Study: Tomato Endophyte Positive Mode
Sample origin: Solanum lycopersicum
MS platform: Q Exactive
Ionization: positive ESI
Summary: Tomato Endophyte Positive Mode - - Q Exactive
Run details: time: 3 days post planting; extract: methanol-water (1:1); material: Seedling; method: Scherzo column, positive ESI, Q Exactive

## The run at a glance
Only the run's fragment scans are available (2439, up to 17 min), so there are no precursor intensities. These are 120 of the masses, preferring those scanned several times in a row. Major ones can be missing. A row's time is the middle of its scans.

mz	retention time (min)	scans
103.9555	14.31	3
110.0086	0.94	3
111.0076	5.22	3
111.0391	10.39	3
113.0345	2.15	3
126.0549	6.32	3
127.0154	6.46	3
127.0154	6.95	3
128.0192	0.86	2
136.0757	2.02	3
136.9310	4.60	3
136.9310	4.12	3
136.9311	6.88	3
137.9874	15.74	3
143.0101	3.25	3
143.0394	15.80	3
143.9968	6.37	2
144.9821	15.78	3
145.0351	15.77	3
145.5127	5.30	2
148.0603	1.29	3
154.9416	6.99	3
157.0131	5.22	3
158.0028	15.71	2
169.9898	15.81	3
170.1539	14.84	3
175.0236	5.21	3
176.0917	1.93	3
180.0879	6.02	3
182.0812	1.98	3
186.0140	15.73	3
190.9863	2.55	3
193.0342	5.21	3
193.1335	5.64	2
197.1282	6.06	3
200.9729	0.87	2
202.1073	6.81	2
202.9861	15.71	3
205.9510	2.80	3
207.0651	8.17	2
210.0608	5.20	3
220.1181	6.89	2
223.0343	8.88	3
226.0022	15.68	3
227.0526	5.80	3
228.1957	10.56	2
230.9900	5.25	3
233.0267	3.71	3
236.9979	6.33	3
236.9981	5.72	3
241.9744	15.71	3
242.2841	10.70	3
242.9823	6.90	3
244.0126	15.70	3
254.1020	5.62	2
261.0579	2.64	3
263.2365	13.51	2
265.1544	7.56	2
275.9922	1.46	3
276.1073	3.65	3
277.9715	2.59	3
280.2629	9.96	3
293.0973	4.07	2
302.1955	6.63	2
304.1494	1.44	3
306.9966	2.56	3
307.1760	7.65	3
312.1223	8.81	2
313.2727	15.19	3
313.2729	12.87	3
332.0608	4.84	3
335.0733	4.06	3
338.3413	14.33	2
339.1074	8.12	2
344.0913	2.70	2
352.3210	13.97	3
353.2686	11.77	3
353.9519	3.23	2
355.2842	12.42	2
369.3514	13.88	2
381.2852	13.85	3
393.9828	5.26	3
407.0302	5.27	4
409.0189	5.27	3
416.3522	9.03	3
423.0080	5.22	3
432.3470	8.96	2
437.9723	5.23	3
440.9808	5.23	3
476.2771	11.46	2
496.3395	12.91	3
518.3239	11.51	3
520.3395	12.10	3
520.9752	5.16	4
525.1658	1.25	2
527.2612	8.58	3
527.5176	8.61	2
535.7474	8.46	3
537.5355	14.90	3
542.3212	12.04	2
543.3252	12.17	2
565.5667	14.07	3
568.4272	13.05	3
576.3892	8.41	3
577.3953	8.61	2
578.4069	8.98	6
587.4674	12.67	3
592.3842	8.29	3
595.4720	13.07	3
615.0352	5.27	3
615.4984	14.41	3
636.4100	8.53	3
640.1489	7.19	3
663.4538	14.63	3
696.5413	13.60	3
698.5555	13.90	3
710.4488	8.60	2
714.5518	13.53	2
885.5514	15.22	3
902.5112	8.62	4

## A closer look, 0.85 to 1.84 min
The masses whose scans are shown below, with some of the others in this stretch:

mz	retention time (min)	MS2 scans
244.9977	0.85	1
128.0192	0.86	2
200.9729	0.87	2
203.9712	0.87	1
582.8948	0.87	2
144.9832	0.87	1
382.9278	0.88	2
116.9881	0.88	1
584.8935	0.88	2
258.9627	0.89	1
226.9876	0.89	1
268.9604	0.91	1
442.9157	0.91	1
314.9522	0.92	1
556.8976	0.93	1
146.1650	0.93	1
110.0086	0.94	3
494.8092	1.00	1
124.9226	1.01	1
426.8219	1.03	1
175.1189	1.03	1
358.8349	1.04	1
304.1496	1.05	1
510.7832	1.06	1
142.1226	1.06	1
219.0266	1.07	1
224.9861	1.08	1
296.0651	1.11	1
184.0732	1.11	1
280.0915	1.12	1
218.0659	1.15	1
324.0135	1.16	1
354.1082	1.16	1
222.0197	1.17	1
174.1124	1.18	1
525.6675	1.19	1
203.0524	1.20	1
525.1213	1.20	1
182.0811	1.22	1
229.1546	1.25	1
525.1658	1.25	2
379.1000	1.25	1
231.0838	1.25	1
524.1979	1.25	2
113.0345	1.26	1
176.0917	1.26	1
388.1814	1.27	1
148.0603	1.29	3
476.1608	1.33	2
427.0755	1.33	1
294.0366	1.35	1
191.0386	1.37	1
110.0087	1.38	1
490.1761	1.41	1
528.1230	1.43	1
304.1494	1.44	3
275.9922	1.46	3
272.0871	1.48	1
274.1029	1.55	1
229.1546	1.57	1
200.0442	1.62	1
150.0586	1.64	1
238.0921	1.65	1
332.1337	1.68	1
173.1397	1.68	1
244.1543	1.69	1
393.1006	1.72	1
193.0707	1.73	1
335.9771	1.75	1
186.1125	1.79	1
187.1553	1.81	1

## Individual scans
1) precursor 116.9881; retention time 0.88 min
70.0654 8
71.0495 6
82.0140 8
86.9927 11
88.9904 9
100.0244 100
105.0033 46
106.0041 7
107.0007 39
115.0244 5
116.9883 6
No annotation.

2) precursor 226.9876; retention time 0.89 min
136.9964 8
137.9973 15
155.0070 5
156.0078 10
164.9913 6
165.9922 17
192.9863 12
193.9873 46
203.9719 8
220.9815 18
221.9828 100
Reads as inorganic or metal-containing ion. (p = 0.80)

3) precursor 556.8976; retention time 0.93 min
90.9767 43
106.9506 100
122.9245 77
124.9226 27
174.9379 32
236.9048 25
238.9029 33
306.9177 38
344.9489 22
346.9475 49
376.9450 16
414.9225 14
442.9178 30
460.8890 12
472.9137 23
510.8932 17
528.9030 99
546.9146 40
Reads as inorganic or metal-containing ion. (p = 0.80)

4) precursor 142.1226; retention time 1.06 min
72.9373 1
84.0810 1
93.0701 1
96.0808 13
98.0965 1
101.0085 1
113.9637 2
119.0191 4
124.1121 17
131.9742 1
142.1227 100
C8H16NO+; most likely C8H15NO as [M+H]+. No structure assigned. (p = 0.96).
Chance of each structure for C8H15NO [M+H]+: 38% Tropine, CN1C2CCC1CC(O)C2; 3% 8-methyl-8-azabicyclo[3.2.1]octan-2-ol, CN1C2CCC(O)C1CC2; 3% 1-(1-methylpiperidin-2-yl)ethanone, CC(=O)C1CCCCN1C; 56% none of these
Fragment ions: m/z 142.1227 precursor; m/z 124.1121 C8H14N+ loss of H2O; m/z 98.0965 C6H12N+ loss of C2H4O; m/z 96.0808 C6H10N+ loss of C2H6O; m/z 93.0701 C7H9+; m/z 84.0810 C5H10N+ loss of C3H6O

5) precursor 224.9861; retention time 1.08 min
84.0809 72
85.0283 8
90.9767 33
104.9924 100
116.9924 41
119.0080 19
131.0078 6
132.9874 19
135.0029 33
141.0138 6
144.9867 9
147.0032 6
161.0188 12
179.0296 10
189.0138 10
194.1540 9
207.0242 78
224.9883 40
Unknown.

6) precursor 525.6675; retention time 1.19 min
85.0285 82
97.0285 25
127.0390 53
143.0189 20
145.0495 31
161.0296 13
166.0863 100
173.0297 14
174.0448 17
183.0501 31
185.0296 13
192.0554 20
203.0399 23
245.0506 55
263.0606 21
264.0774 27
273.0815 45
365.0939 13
Fragments with one fitting formula: 145.0495 C6H9O4+, 127.0390 C6H7O3+, 97.0285 C5H5O2+, 85.0285 C4H5O2+.

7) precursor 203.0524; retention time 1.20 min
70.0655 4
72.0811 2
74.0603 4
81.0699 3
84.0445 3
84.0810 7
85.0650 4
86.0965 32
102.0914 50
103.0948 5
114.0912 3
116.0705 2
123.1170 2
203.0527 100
Fragments with one fitting formula: 84.0445 C4H6NO+.

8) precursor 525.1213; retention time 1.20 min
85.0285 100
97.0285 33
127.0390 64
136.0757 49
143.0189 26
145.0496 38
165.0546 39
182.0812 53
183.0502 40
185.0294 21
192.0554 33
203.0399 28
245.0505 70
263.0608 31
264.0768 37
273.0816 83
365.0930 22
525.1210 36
Fragments with one fitting formula: 145.0496 C6H9O4+, 136.0757 C8H10NO+, 127.0390 C6H7O3+, 97.0285 C5H5O2+, 85.0285 C4H5O2+. Possible markers: 136.0757 (tyrosine immonium).

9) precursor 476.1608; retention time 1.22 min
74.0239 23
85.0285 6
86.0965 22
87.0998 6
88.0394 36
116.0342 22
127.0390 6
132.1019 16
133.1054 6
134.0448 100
Tentative composition C16H30NO15+. This ion alone may not settle the call. (p = 0.51).
Fragment ions: m/z 134.0448 C4H8NO4+; m/z 132.1019 C6H14NO2+; m/z 127.0390 C6H7O3+; m/z 116.0342 C4H6NO3+; m/z 88.0394 C3H6NO2+; m/z 86.0965 C5H12N+; m/z 85.0285 C4H5O2+; m/z 74.0239 C2H4NO2+

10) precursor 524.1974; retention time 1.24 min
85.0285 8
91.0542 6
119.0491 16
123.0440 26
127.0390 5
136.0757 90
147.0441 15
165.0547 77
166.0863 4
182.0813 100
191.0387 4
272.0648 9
Formula only (level 4): ion C21H34NO14+; adduct uncertain.
Fragment ions: m/z 182.0813 C9H12NO3+; m/z 166.0863 C9H12NO2+; m/z 165.0547 C9H9O3+; m/z 147.0441 C9H7O2+; m/z 127.0390 C6H7O3+; m/z 123.0440 C7H7O2+; m/z 119.0491 C8H7O+; m/z 91.0542 C7H7+; m/z 85.0285 C4H5O2+

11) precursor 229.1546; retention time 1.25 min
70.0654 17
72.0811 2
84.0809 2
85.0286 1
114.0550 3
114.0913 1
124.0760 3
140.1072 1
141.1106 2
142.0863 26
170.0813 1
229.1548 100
Tentative composition C11H21N2O3+. (p = 0.79).
Chance of each structure for C11H20N2O3 [M]+: 35% Tmap, CC(C(=O)N1CCCC1C(=O)[O-])[N+](C)(C)C; 65% none of these
Fragment ions: m/z 229.1548 precursor; m/z 170.0813 C8H12NO3+ loss of C3H9N; m/z 142.0863 C7H12NO2+ loss of C4H9NO; m/z 140.1072 C8H14NO+ loss of C3H7NO2; m/z 124.0760 C7H10NO+; m/z 114.0913 C6H12NO+; m/z 114.0550 C5H8NO2+; m/z 85.0286 C4H5O2+; m/z 84.0809 C5H10N+; m/z 72.0811 C4H10N+; m/z 70.0654 C4H8N+

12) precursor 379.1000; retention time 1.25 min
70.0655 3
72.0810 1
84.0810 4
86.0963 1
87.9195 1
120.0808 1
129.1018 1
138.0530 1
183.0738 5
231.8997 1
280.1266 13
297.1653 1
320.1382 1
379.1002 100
Fragments with one fitting formula: 120.0808 C8H10N+, 86.0963 C5H12N+, 84.0810 C5H10N+, 72.0810 C4H10N+, 70.0655 C4H8N+. Possible markers: 84.0810 (lysine or pipecolate immonium), 70.0655 (proline immonium).

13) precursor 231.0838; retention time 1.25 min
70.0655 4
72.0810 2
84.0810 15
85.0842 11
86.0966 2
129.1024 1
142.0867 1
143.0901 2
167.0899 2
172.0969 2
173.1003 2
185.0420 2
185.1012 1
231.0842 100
Mass differences fit C2H6O to 185.0420. Fragments with one fitting formula: 84.0810 C5H10N+, 72.0810 C4H10N+, 70.0655 C4H8N+. Possible markers: 84.0810 (lysine or pipecolate immonium), 70.0655 (proline immonium).

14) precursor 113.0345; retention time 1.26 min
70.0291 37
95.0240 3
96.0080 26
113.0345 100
[M+H]+ of C4H4N2O2, probably Uracil, O=c1cc[nH]c(=O)[nH]1. (p = 0.80). Likely class: Diazines.
Chance of each structure for C4H4N2O2 [M+H]+: 80% Uracil, O=c1cc[nH]c(=O)[nH]1; 20% none of these
Fragment ions: m/z 113.0345 precursor; m/z 96.0080 C4H2NO2+ loss of NH3; m/z 95.0240 C4H3N2O+ loss of H2O; m/z 70.0291 C3H4NO+ loss of HNCO

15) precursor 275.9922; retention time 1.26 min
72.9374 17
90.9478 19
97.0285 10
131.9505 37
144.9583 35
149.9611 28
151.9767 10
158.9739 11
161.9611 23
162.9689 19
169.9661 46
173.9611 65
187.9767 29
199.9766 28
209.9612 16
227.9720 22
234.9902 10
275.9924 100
Reads as inorganic or metal-containing ion. (p = 0.80)

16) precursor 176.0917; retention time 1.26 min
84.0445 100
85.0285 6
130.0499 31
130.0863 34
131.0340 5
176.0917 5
[M+H]+ of C7H13NO4, probably Poly(gamma-ethyl L-glutamate), CCOC(=O)CCC(N)C(=O)O. (p = 0.77). Likely class: Carboxylic acids and derivatives.
Chance of each structure for C7H13NO4 [M+H]+: 77% Poly(gamma-ethyl L-glutamate), CCOC(=O)CCC(N)C(=O)O; 23% none of these
Fragment ions: m/z 176.0917 precursor; m/z 131.0340 C5H7O4+ loss of C2H7N; m/z 130.0863 C6H12NO2+ loss of CH2O2; m/z 130.0499 C5H8NO3+ loss of C2H6O; m/z 85.0285 C4H5O2+ loss of C3H9NO2; m/z 84.0445 C4H6NO+ loss of C3H8O3

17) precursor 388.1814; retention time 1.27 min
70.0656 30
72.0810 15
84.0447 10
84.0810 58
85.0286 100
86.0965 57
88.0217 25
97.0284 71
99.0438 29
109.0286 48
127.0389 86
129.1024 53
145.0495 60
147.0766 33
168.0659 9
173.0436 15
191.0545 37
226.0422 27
The ion is C14H30NO11+. (p = 0.98).
Fragment ions: m/z 191.0545 C7H11O6+; m/z 173.0436 C7H9O5+; m/z 168.0659 C8H10NO3+; m/z 145.0495 C6H9O4+; m/z 127.0389 C6H7O3+; m/z 109.0286 C6H5O2+; m/z 99.0438 C5H7O2+; m/z 97.0284 C5H5O2+; m/z 85.0286 C4H5O2+

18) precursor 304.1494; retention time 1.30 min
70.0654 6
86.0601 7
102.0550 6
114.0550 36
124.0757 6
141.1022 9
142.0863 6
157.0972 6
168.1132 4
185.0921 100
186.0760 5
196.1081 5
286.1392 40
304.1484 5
[M+H]+ of C12H21N3O6, probably Nicotianamine, NC(CCNC(CCN1CCC1C(=O)O)C(=O)O)C(=O)O. (p = 0.75). Likely class: Carboxylic acids and derivatives.
Chance of each structure for C12H21N3O6 [M+H]+: 75% Nicotianamine, NC(CCNC(CCN1CCC1C(=O)O)C(=O)O)C(=O)O; 25% none of these
Fragment ions: m/z 304.1484 precursor; m/z 286.1392 C12H20N3O5+ loss of H2O; m/z 196.1081 C9H14N3O2+; m/z 186.0760 C8H12NO4+; m/z 185.0921 C8H13N2O3+; m/z 168.1132 C8H14N3O+; m/z 157.0972 C7H13N2O2+; m/z 142.0863 C7H12NO2+; m/z 141.1022 C7H13N2O+; m/z 124.0757 C7H10NO+; m/z 114.0550 C5H8NO2+; m/z 102.0550 C4H8NO2+; m/z 86.0601 C4H8NO+; m/z 70.0654 C4H8N+

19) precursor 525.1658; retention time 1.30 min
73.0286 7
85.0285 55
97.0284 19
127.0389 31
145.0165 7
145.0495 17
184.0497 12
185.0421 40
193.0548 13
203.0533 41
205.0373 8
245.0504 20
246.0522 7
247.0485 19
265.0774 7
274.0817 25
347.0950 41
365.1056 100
Fragments with one fitting formula: 127.0389 C6H7O3+, 97.0284 C5H5O2+, 85.0285 C4H5O2+, 73.0286 C3H5O2+. Ranked ion formulas (unconfirmed): C25H30N2NaO7S+, score 0.11.

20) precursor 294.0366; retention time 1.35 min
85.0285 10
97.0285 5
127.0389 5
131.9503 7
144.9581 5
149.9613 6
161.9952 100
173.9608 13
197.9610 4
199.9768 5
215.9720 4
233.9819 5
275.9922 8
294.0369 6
Mass differences fit C5H8O4 to 161.9952. Fragments with one fitting formula: 85.0285 C4H5O2+.

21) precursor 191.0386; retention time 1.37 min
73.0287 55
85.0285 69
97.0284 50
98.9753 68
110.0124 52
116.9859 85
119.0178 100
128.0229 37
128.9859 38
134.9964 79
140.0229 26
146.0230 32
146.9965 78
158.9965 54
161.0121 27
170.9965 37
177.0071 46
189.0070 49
Fragments with one fitting formula: 97.0284 C5H5O2+, 85.0285 C4H5O2+, 73.0287 C3H5O2+.

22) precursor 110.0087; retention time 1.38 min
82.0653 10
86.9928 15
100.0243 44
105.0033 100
Probably not a sample metabolite as such: magnesium adduct ion, MgC3H4NO2+. (p = 0.96)

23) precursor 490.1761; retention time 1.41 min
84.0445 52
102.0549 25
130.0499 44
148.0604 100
Probably not a sample metabolite as such: magnesium adduct ion, MgC17H30N4O11+. (p = 0.56)

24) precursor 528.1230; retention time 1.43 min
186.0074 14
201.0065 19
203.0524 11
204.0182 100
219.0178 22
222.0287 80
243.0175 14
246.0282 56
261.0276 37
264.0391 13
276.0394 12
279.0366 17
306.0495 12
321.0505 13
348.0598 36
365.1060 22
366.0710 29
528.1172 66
Mass differences fit C6H10O5 to 366.0710, C6H12O6 to 348.0598, C12H20O10 to 204.0182. Ranked ion formulas (unconfirmed): C20H28NNaO12P+, score 0.11.

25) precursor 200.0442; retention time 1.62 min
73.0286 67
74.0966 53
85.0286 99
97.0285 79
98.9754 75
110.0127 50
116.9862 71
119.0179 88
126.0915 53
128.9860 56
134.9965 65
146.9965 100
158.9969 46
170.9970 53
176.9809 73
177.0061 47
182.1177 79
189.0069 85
Probably not a sample metabolite as such: calcium adduct ion, CaC4H13N2O3Na+. (p = 0.63)

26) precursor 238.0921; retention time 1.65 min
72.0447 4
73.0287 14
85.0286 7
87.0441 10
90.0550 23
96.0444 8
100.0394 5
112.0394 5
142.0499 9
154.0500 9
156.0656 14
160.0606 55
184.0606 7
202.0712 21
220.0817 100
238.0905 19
C8H16NO7+; most likely C8H15NO7 as [M+H]+. No structure assigned. (p = 0.97).
Chance of each structure for C8H15NO7 [M+H]+: 7% 2-(2,3,4,5,6-pentahydroxyhexylideneamino)acetic acid, O=C(O)CN=CC(O)C(O)C(O)C(O)CO; 6% CC(NC(=O)C(O)C(O)C(O)CO)C(=O)O (in silico); 6% O=CC(NCC(=O)O)C(O)C(O)C(O)CO; 81% none of these
Fragment ions: m/z 238.0905 precursor; m/z 220.0817 C8H14NO6+ loss of H2O; m/z 202.0712 C8H12NO5+ loss of 2 H2O; m/z 184.0606 C8H10NO4+ loss of 3 H2O; m/z 160.0606 C6H10NO4+ loss of C2H6O3; m/z 156.0656 C7H10NO3+; m/z 154.0500 C7H8NO3+; m/z 142.0499 C6H8NO3+; m/z 112.0394 C5H6NO2+; m/z 100.0394 C4H6NO2+; m/z 96.0444 C5H6NO+; m/z 90.0550 C3H8NO2+; m/z 87.0441 C4H7O2+; m/z 85.0286 C4H5O2+; m/z 73.0287 C3H5O2+; m/z 72.0447 C3H6NO+

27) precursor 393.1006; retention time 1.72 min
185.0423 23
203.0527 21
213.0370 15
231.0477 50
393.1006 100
C13H22NaO12+; most likely C13H22O12 as [M+Na]+. No structure assigned. (p = 0.97).
Fragment ions: m/z 393.1006 precursor; m/z 231.0477 C7H12NaO7+; m/z 213.0370 C7H10NaO6+; m/z 203.0527 C6H12NaO6+; m/z 185.0423 C6H10NaO5+

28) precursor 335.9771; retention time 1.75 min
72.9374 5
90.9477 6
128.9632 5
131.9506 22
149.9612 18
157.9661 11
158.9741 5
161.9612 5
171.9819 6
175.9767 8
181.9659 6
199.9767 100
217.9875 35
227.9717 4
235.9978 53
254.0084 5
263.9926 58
Reads as inorganic or metal-containing ion. (p = 0.80)

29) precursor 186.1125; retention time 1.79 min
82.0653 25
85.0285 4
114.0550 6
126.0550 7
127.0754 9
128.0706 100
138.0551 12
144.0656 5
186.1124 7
The ion is C9H16NO3+. (p = 1.00). Likely class: Carboxylic acids and derivatives.
Fragment ions: m/z 186.1124 precursor; m/z 144.0656 C6H10NO3+ loss of C3H6; m/z 138.0551 C7H8NO2+; m/z 128.0706 C6H10NO2+ loss of C3H6O; m/z 127.0754 C7H11O2+ loss of C2H5NO; m/z 126.0550 C6H8NO2+ loss of C3H8O; m/z 114.0550 C5H8NO2+ loss of C4H8O; m/z 85.0285 C4H5O2+; m/z 82.0653 C5H8N+

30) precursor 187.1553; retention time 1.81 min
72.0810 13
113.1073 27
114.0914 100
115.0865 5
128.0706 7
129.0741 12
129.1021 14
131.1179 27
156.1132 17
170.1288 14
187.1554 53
C8H19N4O+; most likely C8H18N4O as [M+H]+. No structure assigned. (p = 0.95). Likely class: Carboxylic acids and derivatives.
Chance of each structure for C8H18N4O [M+H]+: 13% CN=C(N)NCCCCNC(C)=O (in silico); 87% none of these
Fragment ions: m/z 187.1554 precursor; m/z 170.1288 C8H16N3O+ loss of NH3; m/z 156.1132 C7H14N3O+ loss of CH5N; m/z 131.1179 C6H15N2O+ loss of C2H4N2; m/z 129.1021 C6H13N2O+ loss of C2H6N2; m/z 115.0865 C5H11N2O+ loss of C3H8N2; m/z 114.0914 C6H12NO+ loss of C2H7N3; m/z 113.1073 C6H13N2+ loss of C2H6N2O; m/z 72.0810 C4H10N+

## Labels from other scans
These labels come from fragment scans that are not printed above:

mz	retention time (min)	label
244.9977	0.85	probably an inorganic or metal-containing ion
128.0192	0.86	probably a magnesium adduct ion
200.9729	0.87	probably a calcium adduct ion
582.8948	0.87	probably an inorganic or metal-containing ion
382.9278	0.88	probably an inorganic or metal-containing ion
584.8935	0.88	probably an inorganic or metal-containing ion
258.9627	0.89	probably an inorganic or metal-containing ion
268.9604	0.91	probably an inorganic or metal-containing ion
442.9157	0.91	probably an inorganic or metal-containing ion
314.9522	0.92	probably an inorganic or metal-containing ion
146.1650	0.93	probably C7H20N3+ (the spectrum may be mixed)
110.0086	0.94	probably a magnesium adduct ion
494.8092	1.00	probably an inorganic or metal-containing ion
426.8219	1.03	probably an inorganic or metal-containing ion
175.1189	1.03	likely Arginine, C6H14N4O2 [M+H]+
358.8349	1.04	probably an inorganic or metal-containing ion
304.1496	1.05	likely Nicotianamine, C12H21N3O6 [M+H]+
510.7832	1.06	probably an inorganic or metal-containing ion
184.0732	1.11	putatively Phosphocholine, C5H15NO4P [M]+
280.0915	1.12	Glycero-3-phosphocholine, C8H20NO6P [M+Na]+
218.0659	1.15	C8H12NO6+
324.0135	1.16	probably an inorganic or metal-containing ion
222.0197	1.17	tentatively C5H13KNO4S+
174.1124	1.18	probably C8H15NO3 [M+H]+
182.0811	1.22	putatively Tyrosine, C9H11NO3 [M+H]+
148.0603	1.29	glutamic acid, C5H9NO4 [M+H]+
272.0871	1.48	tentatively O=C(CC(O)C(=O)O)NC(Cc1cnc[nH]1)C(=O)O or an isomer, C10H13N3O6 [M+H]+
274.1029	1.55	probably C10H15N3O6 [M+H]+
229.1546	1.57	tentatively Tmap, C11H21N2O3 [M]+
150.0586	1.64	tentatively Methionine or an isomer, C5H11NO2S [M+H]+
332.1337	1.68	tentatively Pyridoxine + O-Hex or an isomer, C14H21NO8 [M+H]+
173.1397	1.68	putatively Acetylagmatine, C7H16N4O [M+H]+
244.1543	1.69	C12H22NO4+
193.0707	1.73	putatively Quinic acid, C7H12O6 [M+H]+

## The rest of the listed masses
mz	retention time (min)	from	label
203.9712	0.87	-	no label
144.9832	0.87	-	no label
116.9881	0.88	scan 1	no label
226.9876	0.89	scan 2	probably an inorganic or metal-containing ion
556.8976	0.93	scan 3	probably an inorganic or metal-containing ion
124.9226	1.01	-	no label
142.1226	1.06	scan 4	probably C8H15NO [M+H]+
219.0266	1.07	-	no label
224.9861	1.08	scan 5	no label
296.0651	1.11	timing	probably [M+K]+ of the molecule that gives 280.0915 (Glycero-3-phosphocholine)
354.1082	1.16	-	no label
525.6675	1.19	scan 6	no label
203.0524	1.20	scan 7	no label
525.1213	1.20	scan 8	no label
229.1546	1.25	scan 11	tentatively C11H21N2O3+
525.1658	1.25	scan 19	no label
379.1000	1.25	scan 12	no label
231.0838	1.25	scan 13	no label
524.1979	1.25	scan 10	C21H34NO14+
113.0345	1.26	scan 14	likely Uracil, C4H4N2O2 [M+H]+
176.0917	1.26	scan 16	likely Poly(gamma-ethyl L-glutamate), C7H13NO4 [M+H]+
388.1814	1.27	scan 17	C14H30NO11+
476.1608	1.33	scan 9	tentatively C16H30NO15+
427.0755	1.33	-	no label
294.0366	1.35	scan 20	no label
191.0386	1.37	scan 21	no label
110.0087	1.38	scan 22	probably a magnesium adduct ion
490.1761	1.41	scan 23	probably a magnesium adduct ion
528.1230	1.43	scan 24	no label
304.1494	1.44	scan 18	likely Nicotianamine, C12H21N3O6 [M+H]+
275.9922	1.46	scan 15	probably an inorganic or metal-containing ion
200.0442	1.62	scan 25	probably a calcium adduct ion
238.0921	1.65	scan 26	probably C8H15NO7 [M+H]+
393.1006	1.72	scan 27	probably C13H22O12 [M+Na]+
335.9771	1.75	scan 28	probably an inorganic or metal-containing ion
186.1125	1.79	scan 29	C9H16NO3+
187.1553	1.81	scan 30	probably C8H18N4O [M+H]+

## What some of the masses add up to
- At 1.12 min, 2 masses probably come from one molecule, Glycero-3-phosphocholine (C8H20NO6P): 280.0915 [M+Na]+ and 296.0651 [M+K]+.